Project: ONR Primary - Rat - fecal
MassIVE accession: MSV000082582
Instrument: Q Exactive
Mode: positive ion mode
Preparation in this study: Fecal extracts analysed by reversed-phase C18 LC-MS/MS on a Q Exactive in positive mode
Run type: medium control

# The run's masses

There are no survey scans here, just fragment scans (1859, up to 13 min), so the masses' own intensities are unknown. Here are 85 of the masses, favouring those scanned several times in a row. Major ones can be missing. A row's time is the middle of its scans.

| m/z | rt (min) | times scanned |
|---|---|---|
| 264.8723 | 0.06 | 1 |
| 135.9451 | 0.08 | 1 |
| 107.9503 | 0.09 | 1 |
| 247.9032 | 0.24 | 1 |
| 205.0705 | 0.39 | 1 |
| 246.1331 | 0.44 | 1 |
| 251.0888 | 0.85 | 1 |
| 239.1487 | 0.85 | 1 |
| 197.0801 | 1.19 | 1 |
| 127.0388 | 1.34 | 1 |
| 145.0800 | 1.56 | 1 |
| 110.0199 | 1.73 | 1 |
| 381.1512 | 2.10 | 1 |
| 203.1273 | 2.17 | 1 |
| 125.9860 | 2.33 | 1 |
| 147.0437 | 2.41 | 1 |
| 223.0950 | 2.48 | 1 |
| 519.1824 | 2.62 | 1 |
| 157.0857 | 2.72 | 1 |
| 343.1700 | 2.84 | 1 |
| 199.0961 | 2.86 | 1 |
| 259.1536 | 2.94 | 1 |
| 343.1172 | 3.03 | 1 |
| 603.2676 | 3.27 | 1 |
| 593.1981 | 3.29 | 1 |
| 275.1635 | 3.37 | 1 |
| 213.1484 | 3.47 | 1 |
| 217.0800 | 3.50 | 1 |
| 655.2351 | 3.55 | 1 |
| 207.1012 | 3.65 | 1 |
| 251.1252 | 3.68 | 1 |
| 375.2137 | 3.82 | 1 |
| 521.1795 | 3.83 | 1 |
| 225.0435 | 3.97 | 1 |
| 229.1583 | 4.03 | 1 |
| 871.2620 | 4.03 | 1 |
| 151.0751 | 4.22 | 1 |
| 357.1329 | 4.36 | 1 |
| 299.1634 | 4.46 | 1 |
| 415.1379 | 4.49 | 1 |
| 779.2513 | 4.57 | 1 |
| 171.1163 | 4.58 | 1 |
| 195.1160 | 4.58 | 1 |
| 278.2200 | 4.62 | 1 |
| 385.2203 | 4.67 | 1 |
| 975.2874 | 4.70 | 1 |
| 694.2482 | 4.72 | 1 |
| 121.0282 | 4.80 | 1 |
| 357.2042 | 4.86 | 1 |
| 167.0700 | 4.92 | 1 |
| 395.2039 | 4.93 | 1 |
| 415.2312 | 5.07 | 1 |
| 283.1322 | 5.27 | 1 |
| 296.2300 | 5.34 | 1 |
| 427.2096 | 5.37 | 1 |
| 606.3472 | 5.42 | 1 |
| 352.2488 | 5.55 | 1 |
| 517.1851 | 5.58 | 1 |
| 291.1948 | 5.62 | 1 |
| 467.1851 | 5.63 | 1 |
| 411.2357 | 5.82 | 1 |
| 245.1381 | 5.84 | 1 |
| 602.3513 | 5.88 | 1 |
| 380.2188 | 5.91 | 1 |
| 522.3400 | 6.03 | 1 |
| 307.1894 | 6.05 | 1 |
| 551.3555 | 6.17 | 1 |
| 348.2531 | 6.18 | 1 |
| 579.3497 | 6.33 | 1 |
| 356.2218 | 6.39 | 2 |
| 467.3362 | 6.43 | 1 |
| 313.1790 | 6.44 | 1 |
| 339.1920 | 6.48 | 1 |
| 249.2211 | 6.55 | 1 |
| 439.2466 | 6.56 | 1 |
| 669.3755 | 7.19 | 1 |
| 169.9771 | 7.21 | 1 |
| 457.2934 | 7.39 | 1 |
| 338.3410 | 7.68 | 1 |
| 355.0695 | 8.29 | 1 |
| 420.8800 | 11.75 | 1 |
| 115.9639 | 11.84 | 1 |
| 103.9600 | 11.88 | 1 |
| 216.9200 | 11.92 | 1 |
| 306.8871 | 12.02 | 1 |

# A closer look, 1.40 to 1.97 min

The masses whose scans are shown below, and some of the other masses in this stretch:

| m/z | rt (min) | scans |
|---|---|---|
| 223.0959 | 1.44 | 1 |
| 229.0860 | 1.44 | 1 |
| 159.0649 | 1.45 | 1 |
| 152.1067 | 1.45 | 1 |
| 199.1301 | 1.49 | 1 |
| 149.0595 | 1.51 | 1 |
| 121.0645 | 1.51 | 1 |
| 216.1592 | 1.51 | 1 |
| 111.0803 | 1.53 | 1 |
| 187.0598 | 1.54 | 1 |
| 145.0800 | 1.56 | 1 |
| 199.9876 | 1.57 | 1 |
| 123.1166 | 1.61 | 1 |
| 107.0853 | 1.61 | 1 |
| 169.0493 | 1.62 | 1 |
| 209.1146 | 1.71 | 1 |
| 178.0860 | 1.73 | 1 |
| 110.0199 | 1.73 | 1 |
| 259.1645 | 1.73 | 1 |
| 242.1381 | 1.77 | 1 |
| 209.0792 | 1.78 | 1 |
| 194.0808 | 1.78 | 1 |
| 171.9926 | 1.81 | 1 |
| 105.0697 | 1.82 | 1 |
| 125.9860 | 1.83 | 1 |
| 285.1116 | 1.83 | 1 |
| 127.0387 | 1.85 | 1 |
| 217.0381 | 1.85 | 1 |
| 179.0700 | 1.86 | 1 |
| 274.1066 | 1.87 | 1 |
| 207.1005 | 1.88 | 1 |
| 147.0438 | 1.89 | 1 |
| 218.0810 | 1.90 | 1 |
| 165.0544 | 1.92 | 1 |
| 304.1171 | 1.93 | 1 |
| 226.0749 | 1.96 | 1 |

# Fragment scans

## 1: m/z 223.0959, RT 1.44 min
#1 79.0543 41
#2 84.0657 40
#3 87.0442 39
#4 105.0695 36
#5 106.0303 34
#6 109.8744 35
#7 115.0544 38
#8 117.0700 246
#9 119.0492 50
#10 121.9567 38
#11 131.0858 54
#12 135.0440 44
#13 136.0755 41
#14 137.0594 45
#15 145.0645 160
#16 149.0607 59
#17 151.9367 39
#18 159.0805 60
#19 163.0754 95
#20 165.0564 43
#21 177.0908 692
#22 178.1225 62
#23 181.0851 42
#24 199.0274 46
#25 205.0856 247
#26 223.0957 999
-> Ion C12H15O4+, likely [M+H]+ of C12H14O4; structure open.
Peaks: 223.0957 C12H15O4+ precursor; 205.0856 C12H13O3+ (loss of H2O); 181.0851 C10H13O3+ (loss of C2H2O); 177.0908 C11H13O2+ (loss of CH2O2); 163.0754 C10H11O2+ (loss of C2H4O2); 159.0805 C11H11O+ (loss of CH2O2 + H2O); 149.0607 C9H9O2+ (loss of C3H6O2); 145.0645 C10H9O+ (loss of C2H6O3); 137.0594 C8H9O2+ (loss of C4H6O2); 135.0440 C8H7O2+ (loss of C4H8O2); 131.0858 C10H11+ (loss of C2H4O4); 119.0492 C8H7O+; 117.0700 C9H9+; 115.0544 C9H7+; 105.0695 C8H9+; 87.0442 C4H7O2+; 79.0543 C6H7+

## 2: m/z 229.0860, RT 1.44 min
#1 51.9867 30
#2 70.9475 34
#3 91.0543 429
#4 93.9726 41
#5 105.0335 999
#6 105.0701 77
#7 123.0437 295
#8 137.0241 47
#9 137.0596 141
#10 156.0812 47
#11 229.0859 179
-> Ion C14H13O3+, likely [M+H]+ of C14H12O3; structure open.
Peaks: 229.0859 C14H13O3+ precursor; 137.0596 C8H9O2+ (loss of C6H4O); 137.0241 C7H5O3+ (loss of C7H8); 123.0437 C7H7O2+; 105.0701 C8H9+; 105.0335 C7H5O+; 91.0543 C7H7+

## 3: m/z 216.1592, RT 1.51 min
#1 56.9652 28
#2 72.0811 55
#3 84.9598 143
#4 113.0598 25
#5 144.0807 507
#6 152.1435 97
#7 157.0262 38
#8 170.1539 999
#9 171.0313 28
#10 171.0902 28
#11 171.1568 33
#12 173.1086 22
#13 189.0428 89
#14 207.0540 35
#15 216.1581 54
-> Ion C11H22NO3+, likely [M+H]+ of C11H21NO3; structure open. Likely class: Carboxylic acids and derivatives.
Peaks: 216.1581 C11H22NO3+ precursor; 170.1539 C10H20NO+ (loss of CH2O2); 152.1435 C10H18N+ (loss of CH2O2 + H2O); 72.0811 C4H10N+

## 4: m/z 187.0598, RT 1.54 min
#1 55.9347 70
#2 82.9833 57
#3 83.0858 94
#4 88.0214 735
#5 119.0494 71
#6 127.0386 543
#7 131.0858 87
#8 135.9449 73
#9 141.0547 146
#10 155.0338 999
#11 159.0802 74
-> Ion C8H11O5+, likely [M+H]+ of C8H10O5; structure open.
Peaks: 155.0338 C7H7O4+ (loss of CH4O); 141.0547 C7H9O3+ (loss of CH2O2); 127.0386 C6H7O3+ (loss of C2H4O2)
Chance of each structure for C8H10O5 [M+H]+: dimethyl (2Z,4E)-2-hydroxyhexa-2,4-dienedioate, COC(=O)C=CC=C(O)C(=O)OC 0.07; 4R-Talactone B, COC(=O)CC1=C(O)C(=O)OC1C 0.03; not listed 0.90

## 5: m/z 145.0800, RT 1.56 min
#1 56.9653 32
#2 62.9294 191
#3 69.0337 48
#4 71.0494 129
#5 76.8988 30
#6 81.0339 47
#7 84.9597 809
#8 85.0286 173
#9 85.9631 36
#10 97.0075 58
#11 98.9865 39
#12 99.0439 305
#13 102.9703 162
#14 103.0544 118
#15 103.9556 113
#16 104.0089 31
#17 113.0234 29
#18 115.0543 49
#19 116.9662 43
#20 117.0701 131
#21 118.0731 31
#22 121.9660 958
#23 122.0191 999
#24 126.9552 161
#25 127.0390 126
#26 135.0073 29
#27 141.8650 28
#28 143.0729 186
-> Not annotated.

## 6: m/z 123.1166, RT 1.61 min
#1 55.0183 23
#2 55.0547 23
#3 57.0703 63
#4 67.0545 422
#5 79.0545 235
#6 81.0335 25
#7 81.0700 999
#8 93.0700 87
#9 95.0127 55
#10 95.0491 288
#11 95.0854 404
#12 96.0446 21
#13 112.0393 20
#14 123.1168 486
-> Composition C9H15+; not identified further.
Peaks: 123.1168 C9H15+ precursor; 95.0854 C7H11+ (loss of C2H4); 93.0700 C7H9+ (loss of C2H6); 81.0700 C6H9+ (loss of C3H6); 79.0545 C6H7+ (loss of C3H8); 67.0545 C5H7+ (loss of C4H8); 57.0703 C4H9+ (loss of C5H6)

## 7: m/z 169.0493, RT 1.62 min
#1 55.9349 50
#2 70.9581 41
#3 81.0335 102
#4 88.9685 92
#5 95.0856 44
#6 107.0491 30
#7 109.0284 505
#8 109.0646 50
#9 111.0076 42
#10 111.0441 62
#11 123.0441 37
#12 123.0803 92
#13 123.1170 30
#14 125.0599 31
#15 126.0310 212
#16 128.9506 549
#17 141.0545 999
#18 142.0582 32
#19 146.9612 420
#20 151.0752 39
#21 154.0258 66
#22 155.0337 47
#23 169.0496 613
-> Ion C8H9O4+, likely [M+H]+ of C8H8O4; structure open.
Peaks: 169.0496 C8H9O4+ precursor; 155.0337 C7H7O4+ (loss of CH2); 141.0545 C7H9O3+ (loss of CO); 126.0310 C6H6O3+•; 111.0441 C6H7O2+ (loss of C2H2O2); 111.0076 C5H3O3+ (loss of C3H6O); 109.0284 C6H5O2+ (loss of C2H4O2); 81.0335 C5H5O+ (loss of C3H4O3)
Chance of each structure for C8H8O4 [M+H]+: 2,5-Dimethoxy-1,4-benzoquinone, COC1=CC(=O)C(OC)=CC1=O 0.08; 2,6-Dimethoxyquinone, COC1=CC(=O)C=C(OC)C1=O 0.07; 4,5-dimethoxycyclohexa-3,5-diene-1,2-dione, COC1=CC(=O)C(=O)C=C1OC 0.06; 3,5-dimethoxycyclohexa-3,5-diene-1,2-dione, COC1=CC(=O)C(=O)C(OC)=C1 0.04; not listed 0.75

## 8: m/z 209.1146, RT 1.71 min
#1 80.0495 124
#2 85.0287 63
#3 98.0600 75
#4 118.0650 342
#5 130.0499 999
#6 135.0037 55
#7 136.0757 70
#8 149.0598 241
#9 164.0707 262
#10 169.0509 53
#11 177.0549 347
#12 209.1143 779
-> By mass alone: 136.0757 C8H10NO+, 85.0287 C4H5O2+.

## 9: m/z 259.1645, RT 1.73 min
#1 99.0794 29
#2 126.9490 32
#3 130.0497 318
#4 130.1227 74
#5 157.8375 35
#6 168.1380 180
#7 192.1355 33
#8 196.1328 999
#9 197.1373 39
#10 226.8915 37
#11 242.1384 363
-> Composition C12H23N2O4+; not identified further. Likely class: Carboxylic acids and derivatives.
Peaks: 242.1384 C12H20NO4+ (loss of NH3); 196.1328 C11H18NO2+ (loss of CH5NO2); 168.1380 C10H18NO+ (loss of C2H5NO3); 130.1227 C7H16NO+; 130.0497 C5H8NO3+

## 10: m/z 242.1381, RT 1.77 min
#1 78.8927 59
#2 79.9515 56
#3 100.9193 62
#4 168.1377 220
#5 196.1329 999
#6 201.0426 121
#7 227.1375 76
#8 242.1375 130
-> Ion C12H20NO4+, likely [M+H]+ of C12H19NO4; structure open. Likely class: Carboxylic acids and derivatives.
Peaks: 242.1375 C12H20NO4+ precursor; 196.1329 C11H18NO2+ (loss of CH2O2); 168.1377 C10H18NO+ (loss of C2H2O3)
Chance of each structure for C12H19NO4 [M+H]+: CCC(C)(C)C(=O)C(=O)N1CCCC1C(=O)O 0.20; not listed 0.80

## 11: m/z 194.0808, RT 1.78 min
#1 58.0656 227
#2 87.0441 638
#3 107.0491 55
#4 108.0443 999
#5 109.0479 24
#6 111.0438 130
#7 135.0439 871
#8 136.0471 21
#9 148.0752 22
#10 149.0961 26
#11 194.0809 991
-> Composition C10H12NO3+; not identified further.
Peaks: 194.0809 C10H12NO3+ precursor; 135.0439 C8H7O2+ (loss of C2H5NO); 111.0438 C6H7O2+ (loss of C4H5NO); 108.0443 C6H6NO+ (loss of C4H6O2); 107.0491 C7H7O+ (loss of C3H5NO2); 87.0441 C4H7O2+; 58.0656 C3H8N+

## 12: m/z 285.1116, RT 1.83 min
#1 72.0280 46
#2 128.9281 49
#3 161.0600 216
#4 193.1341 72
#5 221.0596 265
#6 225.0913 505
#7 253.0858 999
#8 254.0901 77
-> Composition C17H17O4+; not identified further.
Peaks: 253.0858 C16H13O3+ (loss of CH4O); 225.0913 C15H13O2+ (loss of C2H4O2); 221.0596 C15H9O2+; 161.0600 C10H9O2+

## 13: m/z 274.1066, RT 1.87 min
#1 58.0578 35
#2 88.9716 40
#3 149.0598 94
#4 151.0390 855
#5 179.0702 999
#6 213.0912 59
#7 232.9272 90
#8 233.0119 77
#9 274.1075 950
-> Level 4: C15H15NO4 | [M+H]+.
Peaks: 274.1075 C15H16NO4+ precursor; 213.0912 C14H13O2+ (loss of CH3NO2); 179.0702 C10H11O3+ (loss of C5H5NO); 151.0390 C8H7O3+; 149.0598 C9H9O2+

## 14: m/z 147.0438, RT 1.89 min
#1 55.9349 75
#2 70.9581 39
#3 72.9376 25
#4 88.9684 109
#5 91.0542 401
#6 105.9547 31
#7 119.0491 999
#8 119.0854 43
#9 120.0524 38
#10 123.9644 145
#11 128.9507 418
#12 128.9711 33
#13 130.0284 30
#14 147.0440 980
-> Composition C9H7O2+; not identified further. May be an in-source fragment.
Peaks: 147.0440 C9H7O2+ precursor; 119.0491 C8H7O+ (loss of CO); 91.0542 C7H7+ (loss of C2O2)

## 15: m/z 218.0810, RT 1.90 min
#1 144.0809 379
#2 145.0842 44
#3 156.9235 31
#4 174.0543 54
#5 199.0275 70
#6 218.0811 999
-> Best ion formula, uncertain: C12H12NO3+.
Peaks: 218.0811 C12H12NO3+ precursor; 174.0543 C10H8NO2+ (loss of C2H4O); 144.0809 C10H10N+ (loss of C2H2O3)
Chance of each structure for C12H11NO3 [M+H]+: 3-(indol-3-yl)-2-oxobutyric acid, CC(C(=O)C(=O)O)c1c[nH]c2ccccc12 0.07; 2-(1H-indol-3-yl)ethyl 2-oxoacetate, O=CC(=O)OCCc1c[nH]c2ccccc12 0.04; 3-(1-methylindol-3-yl)-2-oxopropanoic acid, Cn1cc(CC(=O)C(=O)O)c2ccccc21 (in silico) 0.03; not listed 0.86

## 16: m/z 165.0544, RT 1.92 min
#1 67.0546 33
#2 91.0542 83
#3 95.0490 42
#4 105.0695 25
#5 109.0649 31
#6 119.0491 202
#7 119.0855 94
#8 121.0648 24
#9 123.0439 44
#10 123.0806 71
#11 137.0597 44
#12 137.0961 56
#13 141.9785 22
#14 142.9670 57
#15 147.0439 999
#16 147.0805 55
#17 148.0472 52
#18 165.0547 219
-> Composition C9H9O3+; not identified further. Likely class: Cinnamic acids and derivatives.
Peaks: 165.0547 C9H9O3+ precursor; 147.0439 C9H7O2+ (loss of H2O); 137.0597 C8H9O2+ (loss of CO); 123.0439 C7H7O2+ (loss of C2H2O); 119.0491 C8H7O+ (loss of CH2O2); 95.0490 C6H7O+ (loss of C3H2O2); 91.0542 C7H7+ (loss of C2H2O3)

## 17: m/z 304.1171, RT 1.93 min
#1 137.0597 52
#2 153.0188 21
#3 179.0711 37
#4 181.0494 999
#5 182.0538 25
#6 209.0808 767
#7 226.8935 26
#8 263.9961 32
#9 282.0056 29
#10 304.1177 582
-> Tentative formulas, best first: C16H18NO5+ 0.83. If right, neutral C16H17NO5, [M+H]+. Under C16H18NO5+: fragment formulas: 209.0808 C11H13O4+, 181.0494 C9H9O4+, 137.0597 C8H9O2+.

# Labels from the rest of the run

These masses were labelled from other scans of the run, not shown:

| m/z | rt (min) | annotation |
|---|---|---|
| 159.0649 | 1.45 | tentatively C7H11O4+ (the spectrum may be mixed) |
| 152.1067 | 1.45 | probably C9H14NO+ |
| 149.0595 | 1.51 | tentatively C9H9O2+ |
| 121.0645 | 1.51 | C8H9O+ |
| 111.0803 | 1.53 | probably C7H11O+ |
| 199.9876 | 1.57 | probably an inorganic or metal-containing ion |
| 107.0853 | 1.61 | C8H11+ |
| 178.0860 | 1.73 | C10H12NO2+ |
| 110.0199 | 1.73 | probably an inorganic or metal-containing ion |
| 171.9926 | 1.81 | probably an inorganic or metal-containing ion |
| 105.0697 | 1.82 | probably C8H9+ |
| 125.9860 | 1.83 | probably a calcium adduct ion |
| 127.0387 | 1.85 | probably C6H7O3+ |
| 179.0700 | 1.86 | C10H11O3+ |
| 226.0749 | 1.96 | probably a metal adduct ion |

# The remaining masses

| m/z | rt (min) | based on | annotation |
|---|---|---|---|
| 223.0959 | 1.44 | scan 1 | probably C12H14O4 [M+H]+ |
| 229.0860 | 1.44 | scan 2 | probably C14H12O3 [M+H]+ |
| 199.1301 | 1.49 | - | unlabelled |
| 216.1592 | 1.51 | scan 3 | probably C11H21NO3 [M+H]+ |
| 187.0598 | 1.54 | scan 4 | probably C8H10O5 [M+H]+ |
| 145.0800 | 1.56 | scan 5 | unlabelled |
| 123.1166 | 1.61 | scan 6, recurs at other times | C9H15+ (perhaps background, or a peak's tail) |
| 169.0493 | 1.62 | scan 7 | probably C8H8O4 [M+H]+ |
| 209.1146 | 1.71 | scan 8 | unlabelled |
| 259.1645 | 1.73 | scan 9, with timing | probably [M+NH4]+ of the molecule that gives 242.1381 (C12H19NO4) |
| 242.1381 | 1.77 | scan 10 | probably C12H19NO4 [M+H]+ |
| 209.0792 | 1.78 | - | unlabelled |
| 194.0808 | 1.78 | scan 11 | C10H12NO3+ |
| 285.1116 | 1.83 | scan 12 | C17H17O4+ |
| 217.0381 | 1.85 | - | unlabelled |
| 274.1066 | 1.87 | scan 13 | probably C15H15NO4 [M+H]+ |
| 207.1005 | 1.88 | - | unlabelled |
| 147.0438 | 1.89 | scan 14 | C9H7O2+ |
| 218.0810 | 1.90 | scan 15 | tentatively C12H12NO3+ |
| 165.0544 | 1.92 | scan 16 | C9H9O3+ |
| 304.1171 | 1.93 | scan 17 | unlabelled |

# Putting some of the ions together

- At 1.77 min, 2 masses probably come from one molecule, C12H19NO4: 242.1381 [M+H]+ and 259.1645 [M+NH4]+.